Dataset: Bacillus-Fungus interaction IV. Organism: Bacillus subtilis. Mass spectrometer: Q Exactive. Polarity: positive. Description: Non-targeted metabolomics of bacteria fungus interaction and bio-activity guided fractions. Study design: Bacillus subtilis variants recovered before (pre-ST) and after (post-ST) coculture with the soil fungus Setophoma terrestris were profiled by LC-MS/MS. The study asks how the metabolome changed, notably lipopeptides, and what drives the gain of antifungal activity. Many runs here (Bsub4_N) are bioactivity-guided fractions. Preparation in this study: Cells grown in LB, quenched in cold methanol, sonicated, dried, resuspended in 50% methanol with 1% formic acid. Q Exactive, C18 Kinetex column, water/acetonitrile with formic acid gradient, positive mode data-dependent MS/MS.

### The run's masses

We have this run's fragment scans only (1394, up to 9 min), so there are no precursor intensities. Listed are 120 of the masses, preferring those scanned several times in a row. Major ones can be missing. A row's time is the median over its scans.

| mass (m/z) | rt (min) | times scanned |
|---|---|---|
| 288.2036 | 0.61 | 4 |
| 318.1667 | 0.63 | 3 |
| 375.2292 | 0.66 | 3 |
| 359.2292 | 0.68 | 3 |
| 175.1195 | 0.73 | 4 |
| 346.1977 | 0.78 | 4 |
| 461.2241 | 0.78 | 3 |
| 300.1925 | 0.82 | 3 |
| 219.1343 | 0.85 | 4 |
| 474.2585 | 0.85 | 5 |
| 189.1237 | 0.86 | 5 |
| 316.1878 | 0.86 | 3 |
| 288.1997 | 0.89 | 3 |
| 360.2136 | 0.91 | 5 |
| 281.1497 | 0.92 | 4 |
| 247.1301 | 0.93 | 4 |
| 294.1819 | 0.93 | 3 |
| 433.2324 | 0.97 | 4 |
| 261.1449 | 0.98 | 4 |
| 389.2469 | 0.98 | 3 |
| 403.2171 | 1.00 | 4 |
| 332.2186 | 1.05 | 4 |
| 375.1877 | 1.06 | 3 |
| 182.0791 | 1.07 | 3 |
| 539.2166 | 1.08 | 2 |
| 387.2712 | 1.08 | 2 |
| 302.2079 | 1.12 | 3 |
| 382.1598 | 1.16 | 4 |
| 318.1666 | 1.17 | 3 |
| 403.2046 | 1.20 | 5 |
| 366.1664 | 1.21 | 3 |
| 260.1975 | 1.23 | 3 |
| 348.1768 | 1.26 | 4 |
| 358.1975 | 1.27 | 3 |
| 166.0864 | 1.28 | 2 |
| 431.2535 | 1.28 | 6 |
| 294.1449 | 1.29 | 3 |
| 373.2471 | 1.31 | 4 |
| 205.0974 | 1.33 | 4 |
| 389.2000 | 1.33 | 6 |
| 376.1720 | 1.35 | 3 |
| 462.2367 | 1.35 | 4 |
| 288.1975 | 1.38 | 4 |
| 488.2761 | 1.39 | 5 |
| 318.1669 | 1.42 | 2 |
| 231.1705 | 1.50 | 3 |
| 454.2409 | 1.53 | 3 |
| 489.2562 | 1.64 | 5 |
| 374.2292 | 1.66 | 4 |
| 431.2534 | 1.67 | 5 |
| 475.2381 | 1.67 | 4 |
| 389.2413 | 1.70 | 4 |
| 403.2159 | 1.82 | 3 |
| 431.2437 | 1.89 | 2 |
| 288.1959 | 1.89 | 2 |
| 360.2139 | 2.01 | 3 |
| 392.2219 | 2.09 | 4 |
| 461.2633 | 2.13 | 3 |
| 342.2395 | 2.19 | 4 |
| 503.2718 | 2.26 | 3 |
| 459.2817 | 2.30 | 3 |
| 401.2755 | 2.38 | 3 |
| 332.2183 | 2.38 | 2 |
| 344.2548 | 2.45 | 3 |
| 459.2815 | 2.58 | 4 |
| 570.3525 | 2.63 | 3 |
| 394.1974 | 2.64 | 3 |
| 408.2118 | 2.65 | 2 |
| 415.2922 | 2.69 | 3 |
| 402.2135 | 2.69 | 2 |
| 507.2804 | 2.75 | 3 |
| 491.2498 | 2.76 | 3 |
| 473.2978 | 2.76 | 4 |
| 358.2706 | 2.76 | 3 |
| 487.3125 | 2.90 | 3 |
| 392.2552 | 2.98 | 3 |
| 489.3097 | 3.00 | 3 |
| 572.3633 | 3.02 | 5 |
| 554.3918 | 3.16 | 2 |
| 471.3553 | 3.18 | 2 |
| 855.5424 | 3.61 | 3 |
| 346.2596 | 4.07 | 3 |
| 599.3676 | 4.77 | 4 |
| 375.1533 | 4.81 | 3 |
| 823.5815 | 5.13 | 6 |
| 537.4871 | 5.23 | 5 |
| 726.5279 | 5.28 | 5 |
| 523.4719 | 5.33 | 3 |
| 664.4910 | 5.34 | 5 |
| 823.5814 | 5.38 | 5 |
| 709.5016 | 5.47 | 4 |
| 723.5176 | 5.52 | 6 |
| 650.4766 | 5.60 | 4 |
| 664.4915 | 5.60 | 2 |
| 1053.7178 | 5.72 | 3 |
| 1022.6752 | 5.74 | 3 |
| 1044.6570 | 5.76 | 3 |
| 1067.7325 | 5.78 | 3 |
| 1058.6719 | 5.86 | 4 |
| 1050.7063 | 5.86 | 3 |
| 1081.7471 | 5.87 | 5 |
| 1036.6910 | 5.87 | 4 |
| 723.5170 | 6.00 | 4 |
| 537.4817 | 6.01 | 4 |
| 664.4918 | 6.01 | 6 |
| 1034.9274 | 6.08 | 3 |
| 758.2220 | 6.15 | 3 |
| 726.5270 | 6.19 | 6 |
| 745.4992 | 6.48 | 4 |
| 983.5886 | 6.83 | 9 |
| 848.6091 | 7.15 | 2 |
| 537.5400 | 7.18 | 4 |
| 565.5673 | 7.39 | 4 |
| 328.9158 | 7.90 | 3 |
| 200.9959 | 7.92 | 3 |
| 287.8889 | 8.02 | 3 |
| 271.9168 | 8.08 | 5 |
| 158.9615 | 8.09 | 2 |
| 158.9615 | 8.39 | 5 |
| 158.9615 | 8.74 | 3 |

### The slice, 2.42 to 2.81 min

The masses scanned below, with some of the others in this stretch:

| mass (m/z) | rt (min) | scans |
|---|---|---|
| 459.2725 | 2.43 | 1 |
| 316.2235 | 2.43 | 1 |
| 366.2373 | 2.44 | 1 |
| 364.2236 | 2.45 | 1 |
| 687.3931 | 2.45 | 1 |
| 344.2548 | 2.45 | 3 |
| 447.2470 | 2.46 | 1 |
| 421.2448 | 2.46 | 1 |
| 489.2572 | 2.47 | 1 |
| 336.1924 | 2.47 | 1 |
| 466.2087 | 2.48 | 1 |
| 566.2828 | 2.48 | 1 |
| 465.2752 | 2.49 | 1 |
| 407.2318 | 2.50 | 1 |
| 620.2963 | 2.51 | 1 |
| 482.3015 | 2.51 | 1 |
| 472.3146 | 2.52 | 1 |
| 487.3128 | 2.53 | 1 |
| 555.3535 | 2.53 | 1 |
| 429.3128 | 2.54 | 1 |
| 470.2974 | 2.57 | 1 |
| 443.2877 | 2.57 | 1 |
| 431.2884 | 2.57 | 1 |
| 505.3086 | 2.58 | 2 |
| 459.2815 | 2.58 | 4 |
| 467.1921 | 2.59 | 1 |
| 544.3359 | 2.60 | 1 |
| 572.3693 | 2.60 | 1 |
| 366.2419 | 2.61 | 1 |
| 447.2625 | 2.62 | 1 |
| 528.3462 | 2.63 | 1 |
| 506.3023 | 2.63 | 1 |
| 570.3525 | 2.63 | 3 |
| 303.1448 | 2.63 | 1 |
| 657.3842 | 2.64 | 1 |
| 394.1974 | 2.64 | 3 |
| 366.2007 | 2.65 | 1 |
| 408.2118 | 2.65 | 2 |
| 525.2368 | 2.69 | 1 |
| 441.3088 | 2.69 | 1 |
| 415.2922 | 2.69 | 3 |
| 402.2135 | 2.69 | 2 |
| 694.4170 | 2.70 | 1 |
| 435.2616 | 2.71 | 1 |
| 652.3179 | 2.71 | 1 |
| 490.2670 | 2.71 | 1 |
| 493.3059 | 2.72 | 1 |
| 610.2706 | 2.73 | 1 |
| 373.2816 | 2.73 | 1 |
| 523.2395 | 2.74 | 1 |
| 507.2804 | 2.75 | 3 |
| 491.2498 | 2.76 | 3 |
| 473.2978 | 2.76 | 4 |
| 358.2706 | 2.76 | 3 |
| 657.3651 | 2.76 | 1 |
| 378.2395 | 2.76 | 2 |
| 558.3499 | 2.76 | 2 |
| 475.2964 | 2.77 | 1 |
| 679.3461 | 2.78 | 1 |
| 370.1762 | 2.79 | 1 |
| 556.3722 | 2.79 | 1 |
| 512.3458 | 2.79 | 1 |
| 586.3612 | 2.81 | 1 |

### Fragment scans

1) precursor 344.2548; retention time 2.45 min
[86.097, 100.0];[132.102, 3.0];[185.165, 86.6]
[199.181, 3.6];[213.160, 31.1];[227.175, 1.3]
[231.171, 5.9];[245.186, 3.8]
Tentatively Val-Leu-Ile, CCC(C)C(NC(=O)C(CC(C)C)NC(=O)C(N)C(C)C)C(=O)O or a related isomer (C17H33N3O4, [M+H]+). Class: Polypeptides.
Assigned peaks: 231.171: C11H23N2O3+ loss of C6H11NO | 213.160: C11H21N2O2+ loss of C6H13NO2 | 185.165: C10H21N2O+ loss of C7H13NO3 | 86.097: C5H12N+

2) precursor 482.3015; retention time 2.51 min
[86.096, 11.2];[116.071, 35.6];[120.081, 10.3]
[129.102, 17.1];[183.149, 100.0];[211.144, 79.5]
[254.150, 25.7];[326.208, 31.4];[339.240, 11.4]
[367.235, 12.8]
Formula candidates: C28H40N3O4+ 0.30. By mass alone: 129.102 C6H13N2O+, 120.081 C8H10N+, 116.071 C5H10NO2+, 86.096 C5H12N+.

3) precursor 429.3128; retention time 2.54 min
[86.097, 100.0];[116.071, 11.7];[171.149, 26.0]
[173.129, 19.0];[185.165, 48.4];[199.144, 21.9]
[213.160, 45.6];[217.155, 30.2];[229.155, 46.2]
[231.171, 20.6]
Formula candidates: C26H41N2O3+ 0.18. By mass alone: 173.129 C8H17N2O2+, 116.071 C5H10NO2+, 86.097 C5H12N+.

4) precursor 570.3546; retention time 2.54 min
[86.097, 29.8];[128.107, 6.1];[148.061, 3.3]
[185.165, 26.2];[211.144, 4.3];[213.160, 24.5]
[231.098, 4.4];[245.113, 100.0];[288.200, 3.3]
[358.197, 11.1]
Formula candidates: C32H48N3O6+ 0.28. By mass alone: 128.107 C7H14NO+, 86.097 C5H12N+.

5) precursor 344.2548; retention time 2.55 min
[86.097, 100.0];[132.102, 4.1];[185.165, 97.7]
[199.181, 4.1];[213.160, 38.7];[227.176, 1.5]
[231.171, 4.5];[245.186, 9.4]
Tentatively Val-Leu-Ile, CCC(C)C(NC(=O)C(CC(C)C)NC(=O)C(N)C(C)C)C(=O)O or a related isomer (C17H33N3O4, [M+H]+). Class: Polypeptides.
Assigned peaks: 245.186: C12H25N2O3+ loss of C5H9NO | 231.171: C11H23N2O3+ loss of C6H11NO | 213.160: C11H21N2O2+ loss of C6H13NO2 | 199.181: C11H23N2O+ loss of C6H11NO3 | 185.165: C10H21N2O+ loss of C7H13NO3 | 132.102: C6H14NO2+ | 86.097: C5H12N+

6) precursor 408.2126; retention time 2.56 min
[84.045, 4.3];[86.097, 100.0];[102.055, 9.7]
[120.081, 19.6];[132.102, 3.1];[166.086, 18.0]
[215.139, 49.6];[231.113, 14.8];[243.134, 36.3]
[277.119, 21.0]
Tentatively Ile-Glu-Phe, CCC(C)C(N)C(=O)NC(CCC(=O)O)C(=O)NC(Cc1ccccc1)C(=O)O or a related isomer (C20H29N3O6, [M+H]+).
Candidates for C20H29N3O6 [M+H]+, with the chance of each: Ile-Glu-Phe, CCC(C)C(N)C(=O)NC(CCC(=O)O)C(=O)NC(Cc1ccccc1)C(=O)O (0.34) | Leu-Glu-Phe, CC(C)CC(N)C(=O)NC(CCC(=O)O)C(=O)NC(Cc1ccccc1)C(=O)O (0.09) | Glu-Ile-Phe, CCC(C)C(NC(=O)C(N)CCC(=O)O)C(=O)NC(Cc1ccccc1)C(=O)O (0.04) | not listed (0.53)
Assigned peaks: 277.119: C14H17N2O4+ loss of C6H13NO2 | 243.134: C11H19N2O4+ loss of C9H11NO2 | 231.113: C13H15N2O2+ loss of C7H15NO4 | 215.139: C10H19N2O3+ loss of C10H11NO3 | 166.086: C9H12NO2+ | 120.081: C8H10N+ | 102.055: C4H8NO2+ | 86.097: C5H12N+ | 84.045: C4H6NO+

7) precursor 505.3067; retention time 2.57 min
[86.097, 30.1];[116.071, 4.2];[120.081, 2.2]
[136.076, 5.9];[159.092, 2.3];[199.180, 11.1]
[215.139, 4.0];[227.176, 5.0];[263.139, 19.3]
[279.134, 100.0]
Formula candidates: C31H41N2O4+ 0.71. Top candidate: [M+H]+ of C31H40N2O4. If C31H41N2O4+: assigned product ions: 279.134 C14H19N2O4+, 263.139 C14H19N2O3+, 227.176 C12H23N2O2+, 215.139 C10H19N2O3+, 199.180 C11H23N2O+, 136.076 C8H10NO+, 116.071 C5H10NO2+, 86.097 C5H12N+.

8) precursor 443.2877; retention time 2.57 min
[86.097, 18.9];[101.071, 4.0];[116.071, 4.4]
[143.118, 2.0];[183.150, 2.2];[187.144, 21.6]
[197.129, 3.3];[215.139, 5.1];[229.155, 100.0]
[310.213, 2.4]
Likely formula C21H38N4O6 ([M+H]+, ion C21H39N4O6+).
Assigned peaks: 229.155: C11H21N2O3+ | 215.139: C10H19N2O3+ | 187.144: C9H19N2O2+ | 116.071: C5H10NO2+ | 86.097: C5H12N+

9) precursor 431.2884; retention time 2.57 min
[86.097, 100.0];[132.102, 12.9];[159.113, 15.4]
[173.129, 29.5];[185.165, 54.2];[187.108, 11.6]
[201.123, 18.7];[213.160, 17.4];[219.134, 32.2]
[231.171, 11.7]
Likely formula C20H38N4O6 ([M+H]+, ion C20H39N4O6+).
Assigned peaks: 231.171: C11H23N2O3+ | 219.134: C9H19N2O4+ | 213.160: C11H21N2O2+ | 201.123: C9H17N2O3+ | 187.108: C8H15N2O3+ | 185.165: C10H21N2O+ | 173.129: C8H17N2O2+ | 159.113: C7H15N2O2+ | 132.102: C6H14NO2+ | 86.097: C5H12N+

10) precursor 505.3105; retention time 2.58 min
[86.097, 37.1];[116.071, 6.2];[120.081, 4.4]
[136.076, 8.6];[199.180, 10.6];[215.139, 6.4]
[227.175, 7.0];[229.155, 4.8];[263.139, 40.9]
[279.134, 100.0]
Formula candidates: C28H45N2O4S+ 0.69. If C28H45N2O4S+: fragment formulas: 279.134 C14H19N2O4+, 263.139 C14H19N2O3+, 229.155 C11H21N2O3+, 227.175 C12H23N2O2+, 215.139 C10H19N2O3+, 199.180 C11H23N2O+, 136.076 C8H10NO+, 120.081 C8H10N+, 116.071 C5H10NO2+, 86.097 C5H12N+.

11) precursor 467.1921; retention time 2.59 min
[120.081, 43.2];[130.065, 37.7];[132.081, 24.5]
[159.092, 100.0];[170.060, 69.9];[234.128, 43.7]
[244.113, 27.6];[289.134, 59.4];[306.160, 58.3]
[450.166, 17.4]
Likely NC(Cc1c[nH]c2ccccc12)C(=O)NC(Cc1ccccc1)C(=O)NC(CC(=O)O)C(=O)O or a close isomer (C24H26N4O6, [M+H]+).
Assigned peaks: 450.166: C24H24N3O6+ loss of NH3 | 306.160: C19H20N3O+ loss of C5H7NO5 | 289.134: C19H17N2O+ loss of C5H10N2O5 | 244.113: C18H14N+ | 234.128: C17H16N+ | 170.060: C11H8NO+ | 159.092: C10H11N2+ | 132.081: C9H10N+ | 130.065: C9H8N+ | 120.081: C8H10N+

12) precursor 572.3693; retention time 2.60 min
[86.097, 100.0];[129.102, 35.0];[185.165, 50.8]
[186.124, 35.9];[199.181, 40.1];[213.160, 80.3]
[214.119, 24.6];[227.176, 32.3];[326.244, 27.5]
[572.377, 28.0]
Ion formula probably C30H55NO7P+. The call may need more than this one scan.

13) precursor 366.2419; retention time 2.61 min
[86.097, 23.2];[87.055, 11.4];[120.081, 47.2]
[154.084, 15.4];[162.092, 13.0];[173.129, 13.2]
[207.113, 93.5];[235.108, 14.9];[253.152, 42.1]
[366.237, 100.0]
By mass alone: 173.129 C8H17N2O2+, 120.081 C8H10N+, 87.055 C3H7N2O+, 86.097 C5H12N+.

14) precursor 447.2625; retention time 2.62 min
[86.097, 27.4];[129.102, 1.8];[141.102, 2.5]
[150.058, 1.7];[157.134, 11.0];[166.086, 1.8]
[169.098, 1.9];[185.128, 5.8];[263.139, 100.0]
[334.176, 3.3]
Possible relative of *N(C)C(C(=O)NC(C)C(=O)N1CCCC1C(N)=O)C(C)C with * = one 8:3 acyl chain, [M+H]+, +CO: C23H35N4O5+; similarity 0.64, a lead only. By mass alone: 157.134 C8H17N2O+, 86.097 C5H12N+.

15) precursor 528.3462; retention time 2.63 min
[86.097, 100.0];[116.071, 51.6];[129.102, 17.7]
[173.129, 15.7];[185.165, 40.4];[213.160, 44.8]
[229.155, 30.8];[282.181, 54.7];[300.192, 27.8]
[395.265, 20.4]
By mass alone: 173.129 C8H17N2O2+, 116.071 C5H10NO2+, 86.097 C5H12N+.

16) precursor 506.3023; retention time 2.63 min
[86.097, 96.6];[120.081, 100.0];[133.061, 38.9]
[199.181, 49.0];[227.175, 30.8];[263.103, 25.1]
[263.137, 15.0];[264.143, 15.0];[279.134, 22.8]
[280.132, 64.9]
By mass alone: 120.081 C8H10N+, 86.097 C5H12N+.

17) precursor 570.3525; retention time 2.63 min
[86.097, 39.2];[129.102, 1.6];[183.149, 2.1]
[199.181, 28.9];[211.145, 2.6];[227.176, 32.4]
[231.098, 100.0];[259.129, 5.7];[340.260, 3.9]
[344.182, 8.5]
Ion formula probably C27H48N5O8+.
Assigned peaks: 344.182: C15H26N3O6+ | 259.129: C11H19N2O5+ | 231.098: C9H15N2O5+ | 227.176: C12H23N2O2+ | 199.181: C11H23N2O+ | 86.097: C5H12N+

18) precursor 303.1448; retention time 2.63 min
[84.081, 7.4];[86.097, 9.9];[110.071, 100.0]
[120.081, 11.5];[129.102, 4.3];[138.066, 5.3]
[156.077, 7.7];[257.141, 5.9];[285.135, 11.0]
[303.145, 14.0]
Composition C15H19N4O3+; not identified further. Class: Carboxylic acids and derivatives.
Assigned peaks: 303.145: C15H19N4O3+ precursor | 285.135: C15H17N4O2+ loss of H2O | 257.141: C14H17N4O+ loss of CH2O2 | 156.077: C6H10N3O2+ loss of C9H9NO | 138.066: C6H8N3O+ loss of C9H11NO2 | 129.102: C6H13N2O+ loss of C9H6N2O2 | 120.081: C8H10N+ loss of C7H9N3O3 | 110.071: C5H8N3+ loss of C10H11NO3 | 86.097: C5H12N+ | 84.081: C5H10N+

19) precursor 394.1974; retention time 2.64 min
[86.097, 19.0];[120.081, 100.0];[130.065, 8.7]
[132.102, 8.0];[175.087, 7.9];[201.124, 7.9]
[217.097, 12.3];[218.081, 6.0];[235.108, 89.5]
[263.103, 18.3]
Likely formula C19H27N3O6 ([M+H]+, ion C19H28N3O6+). Class: Polypeptides.
Assigned peaks: 263.103: C13H15N2O4+ loss of C6H13NO2 | 235.108: C12H15N2O3+ loss of C7H13NO3 | 218.081: C12H12NO3+ loss of C7H16N2O3 | 217.097: C12H13N2O2+ loss of C7H15NO4 | 201.124: C9H17N2O3+ loss of C10H11NO3 | 175.087: C10H11N2O+ | 132.102: C6H14NO2+ | 130.065: C9H8N+ | 120.081: C8H10N+ | 86.097: C5H12N+

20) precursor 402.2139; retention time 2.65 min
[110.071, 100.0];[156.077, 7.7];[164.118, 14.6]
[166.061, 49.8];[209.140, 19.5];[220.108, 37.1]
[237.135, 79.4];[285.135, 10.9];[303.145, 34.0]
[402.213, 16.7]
Likely CC(C)C(N)C(=O)NC(Cc1cnc[nH]1)C(=O)NC(Cc1ccccc1)C(=O)O or a close isomer (C20H27N5O4, [M+H]+).
Assigned peaks: 402.213: C20H28N5O4+ precursor | 303.145: C15H19N4O3+ loss of C5H9NO | 285.135: C15H17N4O2+ loss of C5H11NO2 | 237.135: C11H17N4O2+ loss of C9H11NO2 | 220.108: C11H14N3O2+ loss of C9H14N2O2 | 209.140: C10H17N4O+ loss of C10H11NO3 | 166.061: C7H8N3O2+ | 164.118: C9H14N3+ | 156.077: C6H10N3O2+ | 110.071: C5H8N3+

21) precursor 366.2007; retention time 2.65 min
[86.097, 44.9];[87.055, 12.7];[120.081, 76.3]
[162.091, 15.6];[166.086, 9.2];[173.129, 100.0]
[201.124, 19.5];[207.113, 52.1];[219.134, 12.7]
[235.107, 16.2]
Tentatively Leu-Ser-Phe, CC(C)CC(N)C(=O)NC(CO)C(=O)NC(Cc1ccccc1)C(=O)O or a related isomer (C18H27N3O5, [M+H]+). Class: Polypeptides.
Assigned peaks: 235.107: C12H15N2O3+ loss of C6H13NO2 | 219.134: C9H19N2O4+ loss of C9H9NO | 207.113: C11H15N2O2+ loss of C7H13NO3 | 201.124: C9H17N2O3+ loss of C9H11NO2 | 173.129: C8H17N2O2+ loss of C10H11NO3 | 166.086: C9H12NO2+ | 162.091: C10H12NO+ | 120.081: C8H10N+ | 87.055: C3H7N2O+ | 86.097: C5H12N+

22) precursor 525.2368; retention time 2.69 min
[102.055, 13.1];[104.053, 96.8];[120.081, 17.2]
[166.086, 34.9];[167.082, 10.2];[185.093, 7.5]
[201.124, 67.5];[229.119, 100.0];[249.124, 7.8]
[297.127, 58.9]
Likely formula C24H36N4O7S ([M+H]+, ion C24H37N4O7S+).
Candidates for C24H36N4O7S [M+H]+, with the chance of each: CSCCC(NC(=O)C(CCC(=O)O)NC(=O)C(N)C(C)C)C(=O)NC(Cc1ccccc1)C(=O)O (in silico) (0.16) | not listed (0.84)
Assigned peaks: 249.124: C13H17N2O3+ | 229.119: C10H17N2O4+ | 201.124: C9H17N2O3+ | 185.093: C8H13N2O3+ | 167.082: C8H11N2O2+ | 166.086: C9H12NO2+ | 120.081: C8H10N+ | 104.053: C4H10NS+ | 102.055: C4H8NO2+

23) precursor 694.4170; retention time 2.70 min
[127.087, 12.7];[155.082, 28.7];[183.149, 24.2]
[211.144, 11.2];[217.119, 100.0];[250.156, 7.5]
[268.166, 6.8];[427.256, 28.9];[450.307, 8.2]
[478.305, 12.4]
Ion formula probably C33H56N7O9+.
Assigned peaks: 478.305: C26H42N2O6+• | 427.256: C20H35N4O6+ | 268.166: C13H22N3O3+ | 250.156: C13H20N3O2+ | 217.119: C9H17N2O4+ | 211.144: C11H19N2O2+ | 183.149: C10H19N2O+ | 155.082: C7H11N2O2+ | 127.087: C6H11N2O+

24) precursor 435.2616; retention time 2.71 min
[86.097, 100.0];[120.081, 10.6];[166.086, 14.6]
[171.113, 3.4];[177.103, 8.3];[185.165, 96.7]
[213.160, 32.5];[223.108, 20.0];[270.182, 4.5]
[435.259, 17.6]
Likely formula C22H34N4O5 ([M+H]+, ion C22H35N4O5+). Class: Polypeptides.
Assigned peaks: 435.259: C22H35N4O5+ precursor | 270.182: C13H24N3O3+ loss of C9H11NO2 | 223.108: C11H15N2O3+ | 213.160: C11H21N2O2+ | 185.165: C10H21N2O+ | 177.103: C10H13N2O+ | 166.086: C9H12NO2+ | 120.081: C8H10N+ | 86.097: C5H12N+

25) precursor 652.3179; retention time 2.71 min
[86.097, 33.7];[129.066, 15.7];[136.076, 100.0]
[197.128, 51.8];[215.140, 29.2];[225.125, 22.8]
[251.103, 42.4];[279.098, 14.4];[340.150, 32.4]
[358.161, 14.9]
Likely formula C30H45N5O11 ([M+H]+, ion C30H46N5O11+). Class: Polypeptides.
Assigned peaks: 340.150: C15H22N3O6+ | 279.098: C13H15N2O5+ | 251.103: C12H15N2O4+ | 225.125: C14H15N3+• | 215.140: C10H19N2O3+ | 197.128: C10H17N2O2+ | 136.076: C8H10NO+ | 129.066: C5H9N2O2+ | 86.097: C5H12N+

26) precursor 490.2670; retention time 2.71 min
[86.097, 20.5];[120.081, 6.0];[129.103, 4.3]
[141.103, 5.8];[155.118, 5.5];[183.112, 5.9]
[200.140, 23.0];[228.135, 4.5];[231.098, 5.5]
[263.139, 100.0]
Likely formula C24H35N5O6 ([M+H]+, ion C24H36N5O6+).
Candidates for C24H35N5O6 [M+H]+, with the chance of each: CCC(C)C(NC(=O)C(N)CC(N)=O)C(=O)N1CCCC1C(=O)NC(Cc1ccccc1)C(=O)O (in silico) (0.09) | CC(C)CC(NC(=O)C(N)CC(N)=O)C(=O)N1CCCC1C(=O)NC(Cc1ccccc1)C(=O)O (in silico) (0.04) | not listed (0.87)
Assigned peaks: 263.139: C14H19N2O3+ | 231.098: C9H15N2O5+ | 228.135: C10H18N3O3+ | 200.140: C9H18N3O2+ | 183.112: C9H15N2O2+ | 155.118: C8H15N2O+ | 141.103: C7H13N2O+ | 129.103: C6H13N2O+ | 120.081: C8H10N+ | 86.097: C5H12N+

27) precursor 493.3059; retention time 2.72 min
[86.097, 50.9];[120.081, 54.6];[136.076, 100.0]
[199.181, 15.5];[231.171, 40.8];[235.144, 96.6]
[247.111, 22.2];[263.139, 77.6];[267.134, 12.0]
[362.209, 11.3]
Composition C22H45N4O6S+; not identified further. Another ion of the same compound would help confirm this.
Assigned peaks: 267.134: C13H19N2O4+ | 263.139: C14H19N2O3+ | 235.144: C13H19N2O2+ | 231.171: C11H23N2O3+ | 199.181: C11H23N2O+ | 136.076: C8H10NO+ | 120.081: C8H10N+ | 86.097: C5H12N+

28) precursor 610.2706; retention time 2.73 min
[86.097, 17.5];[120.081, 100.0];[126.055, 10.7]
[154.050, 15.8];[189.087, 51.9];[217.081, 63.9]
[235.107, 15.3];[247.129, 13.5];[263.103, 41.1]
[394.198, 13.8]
Likely formula C27H39N5O11 ([M+H]+, ion C27H40N5O11+).
Assigned peaks: 394.198: C19H28N3O6+ | 263.103: C13H15N2O4+ | 247.129: C10H19N2O5+ | 235.107: C10H13N5O2+• | 217.081: C8H13N2O5+ | 189.087: C7H13N2O4+ | 154.050: C7H8NO3+ | 126.055: C6H8NO2+ | 120.081: C8H10N+ | 86.097: C5H12N+

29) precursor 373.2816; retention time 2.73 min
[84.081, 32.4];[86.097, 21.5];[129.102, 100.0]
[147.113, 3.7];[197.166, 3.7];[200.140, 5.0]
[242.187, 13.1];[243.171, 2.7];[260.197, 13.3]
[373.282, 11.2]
Tentatively Lys-Ile-Leu, CCC(C)C(NC(=O)C(N)CCCCN)C(=O)NC(CC(C)C)C(=O)O or a related isomer (C18H36N4O4, [M+H]+). Class: Polypeptides.
Assigned peaks: 373.282: C18H37N4O4+ precursor | 260.197: C12H26N3O3+ loss of C6H11NO | 242.187: C12H24N3O2+ loss of C6H13NO2 | 200.140: C9H18N3O2+ loss of C9H19NO2 | 129.102: C6H13N2O+ | 86.097: C5H12N+ | 84.081: C5H10N+

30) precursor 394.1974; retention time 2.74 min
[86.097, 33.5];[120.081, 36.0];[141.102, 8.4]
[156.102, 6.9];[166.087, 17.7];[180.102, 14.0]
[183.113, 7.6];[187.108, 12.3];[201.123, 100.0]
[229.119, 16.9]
Tentatively Asp-Ile-Phe, CCC(C)C(NC(=O)C(N)CC(=O)O)C(=O)NC(Cc1ccccc1)C(=O)O or a related isomer (C19H27N3O6, [M+H]+). Class: Polypeptides.
Assigned peaks: 229.119: C10H17N2O4+ loss of C9H11NO2 | 201.123: C9H17N2O3+ loss of C10H11NO3 | 187.108: C8H15N2O3+ | 183.113: C9H15N2O2+ | 180.102: C10H14NO2+ | 166.087: C9H12NO2+ | 156.102: C8H14NO2+ | 141.102: C7H13N2O+ | 120.081: C8H10N+ | 86.097: C5H12N+

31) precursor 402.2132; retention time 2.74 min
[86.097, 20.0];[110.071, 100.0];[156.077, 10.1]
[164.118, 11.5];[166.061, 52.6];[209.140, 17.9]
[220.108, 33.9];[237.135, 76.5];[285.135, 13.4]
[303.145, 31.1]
Likely CC(C)C(N)C(=O)NC(Cc1cnc[nH]1)C(=O)NC(Cc1ccccc1)C(=O)O or a close isomer (C20H27N5O4, [M+H]+). Class: Polypeptides.
Assigned peaks: 303.145: C15H19N4O3+ loss of C5H9NO | 285.135: C15H17N4O2+ loss of C5H11NO2 | 237.135: C11H17N4O2+ loss of C9H11NO2 | 220.108: C11H14N3O2+ loss of C9H14N2O2 | 209.140: C10H17N4O+ loss of C10H11NO3 | 166.061: C7H8N3O2+ | 164.118: C9H14N3+ | 156.077: C6H10N3O2+ | 110.071: C5H8N3+ | 86.097: C5H12N+

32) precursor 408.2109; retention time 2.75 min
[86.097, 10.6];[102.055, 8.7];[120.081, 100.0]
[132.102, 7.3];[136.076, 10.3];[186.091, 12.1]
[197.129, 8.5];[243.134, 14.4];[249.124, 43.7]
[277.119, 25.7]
Likely formula C20H29N3O6 ([M+H]+, ion C20H30N3O6+). Class: Polypeptides.
Assigned peaks: 277.119: C14H17N2O4+ loss of C6H13NO2 | 249.124: C13H17N2O3+ loss of C7H13NO3 | 243.134: C11H19N2O4+ loss of C9H11NO2 | 197.129: C10H17N2O2+ | 186.091: C12H12NO+ | 136.076: C8H10NO+ | 132.102: C6H14NO2+ | 120.081: C8H10N+ | 102.055: C4H8NO2+ | 86.097: C5H12N+

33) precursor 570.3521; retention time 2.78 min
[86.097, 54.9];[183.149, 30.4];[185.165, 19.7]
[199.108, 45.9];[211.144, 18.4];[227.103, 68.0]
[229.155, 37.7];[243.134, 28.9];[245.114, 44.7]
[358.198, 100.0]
Tentatively CC(C)CC(NC(=O)C(CC(C)C)NC(=O)C1CCCN1C(=O)C(N)C(C)C)C(=O)NC(CCC(=O)O)C(=O)O or a related isomer (C27H47N5O8, [M+H]+).
Assigned peaks: 358.198: C16H28N3O6+ | 245.114: C10H17N2O5+ | 243.134: C11H19N2O4+ | 229.155: C11H21N2O3+ | 227.103: C10H15N2O4+ | 211.144: C11H19N2O2+ | 199.108: C9H15N2O3+ | 185.165: C10H21N2O+ | 183.149: C10H19N2O+ | 86.097: C5H12N+

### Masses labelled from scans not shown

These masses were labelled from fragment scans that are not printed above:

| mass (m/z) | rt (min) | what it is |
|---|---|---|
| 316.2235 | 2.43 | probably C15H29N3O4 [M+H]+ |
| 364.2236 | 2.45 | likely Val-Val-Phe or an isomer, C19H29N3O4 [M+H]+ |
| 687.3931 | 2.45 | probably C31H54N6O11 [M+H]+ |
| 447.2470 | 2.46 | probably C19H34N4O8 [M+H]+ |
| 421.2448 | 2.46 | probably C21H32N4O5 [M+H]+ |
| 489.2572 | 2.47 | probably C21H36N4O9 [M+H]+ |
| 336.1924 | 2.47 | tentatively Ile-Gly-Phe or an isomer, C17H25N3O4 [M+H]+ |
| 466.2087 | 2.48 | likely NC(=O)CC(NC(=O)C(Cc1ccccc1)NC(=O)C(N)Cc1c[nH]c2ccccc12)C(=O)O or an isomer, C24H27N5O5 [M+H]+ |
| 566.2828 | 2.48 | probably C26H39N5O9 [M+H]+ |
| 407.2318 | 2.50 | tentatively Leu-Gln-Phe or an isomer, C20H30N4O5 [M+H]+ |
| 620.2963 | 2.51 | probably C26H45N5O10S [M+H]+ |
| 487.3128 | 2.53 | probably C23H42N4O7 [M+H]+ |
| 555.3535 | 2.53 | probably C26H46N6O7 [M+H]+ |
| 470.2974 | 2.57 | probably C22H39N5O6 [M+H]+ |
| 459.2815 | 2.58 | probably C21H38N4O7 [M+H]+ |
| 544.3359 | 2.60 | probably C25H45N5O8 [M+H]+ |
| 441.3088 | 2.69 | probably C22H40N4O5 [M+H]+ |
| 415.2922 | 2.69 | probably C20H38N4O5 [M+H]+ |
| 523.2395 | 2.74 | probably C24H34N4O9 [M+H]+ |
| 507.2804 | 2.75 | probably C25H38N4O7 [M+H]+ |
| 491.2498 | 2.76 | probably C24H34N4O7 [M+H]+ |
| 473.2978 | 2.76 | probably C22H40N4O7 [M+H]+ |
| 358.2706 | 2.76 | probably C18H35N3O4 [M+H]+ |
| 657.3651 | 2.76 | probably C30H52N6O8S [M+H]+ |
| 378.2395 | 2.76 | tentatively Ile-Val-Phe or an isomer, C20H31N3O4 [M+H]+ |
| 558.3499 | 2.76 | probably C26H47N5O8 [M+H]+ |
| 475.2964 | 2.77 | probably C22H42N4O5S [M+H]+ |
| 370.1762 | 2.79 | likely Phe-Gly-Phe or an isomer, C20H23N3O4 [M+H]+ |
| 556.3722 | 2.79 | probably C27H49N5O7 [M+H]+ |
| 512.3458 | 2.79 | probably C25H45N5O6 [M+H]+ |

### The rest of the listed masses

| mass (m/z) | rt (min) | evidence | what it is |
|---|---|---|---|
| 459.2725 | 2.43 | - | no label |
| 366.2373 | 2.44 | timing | probably [M+Na]+ of the molecule that gives 344.2548 (tentatively Val-Leu-Ile or an isomer) |
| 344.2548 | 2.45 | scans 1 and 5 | tentatively Val-Leu-Ile or an isomer, C17H33N3O4 [M+H]+ |
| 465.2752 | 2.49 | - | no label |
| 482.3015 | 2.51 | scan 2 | no label |
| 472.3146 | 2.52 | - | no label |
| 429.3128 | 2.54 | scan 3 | no label |
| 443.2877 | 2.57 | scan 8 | probably C21H38N4O6 [M+H]+ |
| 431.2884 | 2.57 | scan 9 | probably C20H38N4O6 [M+H]+ |
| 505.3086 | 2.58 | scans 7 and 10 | no label |
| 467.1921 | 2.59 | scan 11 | likely NC(Cc1c[nH]c2ccccc12)C(=O)NC(Cc1ccccc1)C(=O)NC(CC(=O)O)C(=O)O or an isomer, C24H26N4O6 [M+H]+ |
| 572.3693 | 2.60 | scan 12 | tentatively C30H55NO7P+ |
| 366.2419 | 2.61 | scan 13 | no label |
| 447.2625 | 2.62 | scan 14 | no label |
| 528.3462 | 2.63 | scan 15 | no label |
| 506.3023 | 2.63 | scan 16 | no label |
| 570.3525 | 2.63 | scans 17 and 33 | tentatively CC(C)CC(NC(=O)C(CC(C)C)NC(=O)C1CCCN1C(=O)C(N)C(C)C)C(=O)NC(CCC(=O)O)C(=O)O or an isomer, C27H47N5O8 [M+H]+ |
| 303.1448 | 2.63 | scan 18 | C15H19N4O3+ |
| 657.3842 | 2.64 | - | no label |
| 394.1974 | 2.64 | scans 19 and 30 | tentatively Asp-Ile-Phe or an isomer, C19H27N3O6 [M+H]+ |
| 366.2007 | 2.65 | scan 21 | tentatively Leu-Ser-Phe or an isomer, C18H27N3O5 [M+H]+ |
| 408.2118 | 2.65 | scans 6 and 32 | tentatively Ile-Glu-Phe or an isomer, C20H29N3O6 [M+H]+ |
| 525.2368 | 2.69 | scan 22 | probably C24H36N4O7S [M+H]+ |
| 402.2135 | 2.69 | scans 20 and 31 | likely CC(C)C(N)C(=O)NC(Cc1cnc[nH]1)C(=O)NC(Cc1ccccc1)C(=O)O or an isomer, C20H27N5O4 [M+H]+ |
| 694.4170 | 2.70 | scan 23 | tentatively C33H56N7O9+ |
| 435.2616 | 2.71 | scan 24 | probably C22H34N4O5 [M+H]+ |
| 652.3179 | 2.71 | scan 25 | probably C30H45N5O11 [M+H]+ |
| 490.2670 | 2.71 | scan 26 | probably C24H35N5O6 [M+H]+ |
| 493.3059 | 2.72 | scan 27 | probably C22H45N4O6S+ |
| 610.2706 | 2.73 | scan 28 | probably C27H39N5O11 [M+H]+ |
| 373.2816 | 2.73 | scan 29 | tentatively Lys-Ile-Leu or an isomer, C18H36N4O4 [M+H]+ |
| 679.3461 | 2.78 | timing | probably [M+Na]+ of the molecule that gives 657.3651 (C30H52N6O8S) |
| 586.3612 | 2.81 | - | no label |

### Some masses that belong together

- At 2.45 min, 2 masses probably come from one molecule, tentatively Val-Leu-Ile or an isomer (C17H33N3O4): 344.2548 [M+H]+ and 366.2373 [M+Na]+.
- At 2.76 min, 2 masses probably come from one molecule, C30H52N6O8S: 657.3651 [M+H]+ and 679.3461 [M+Na]+.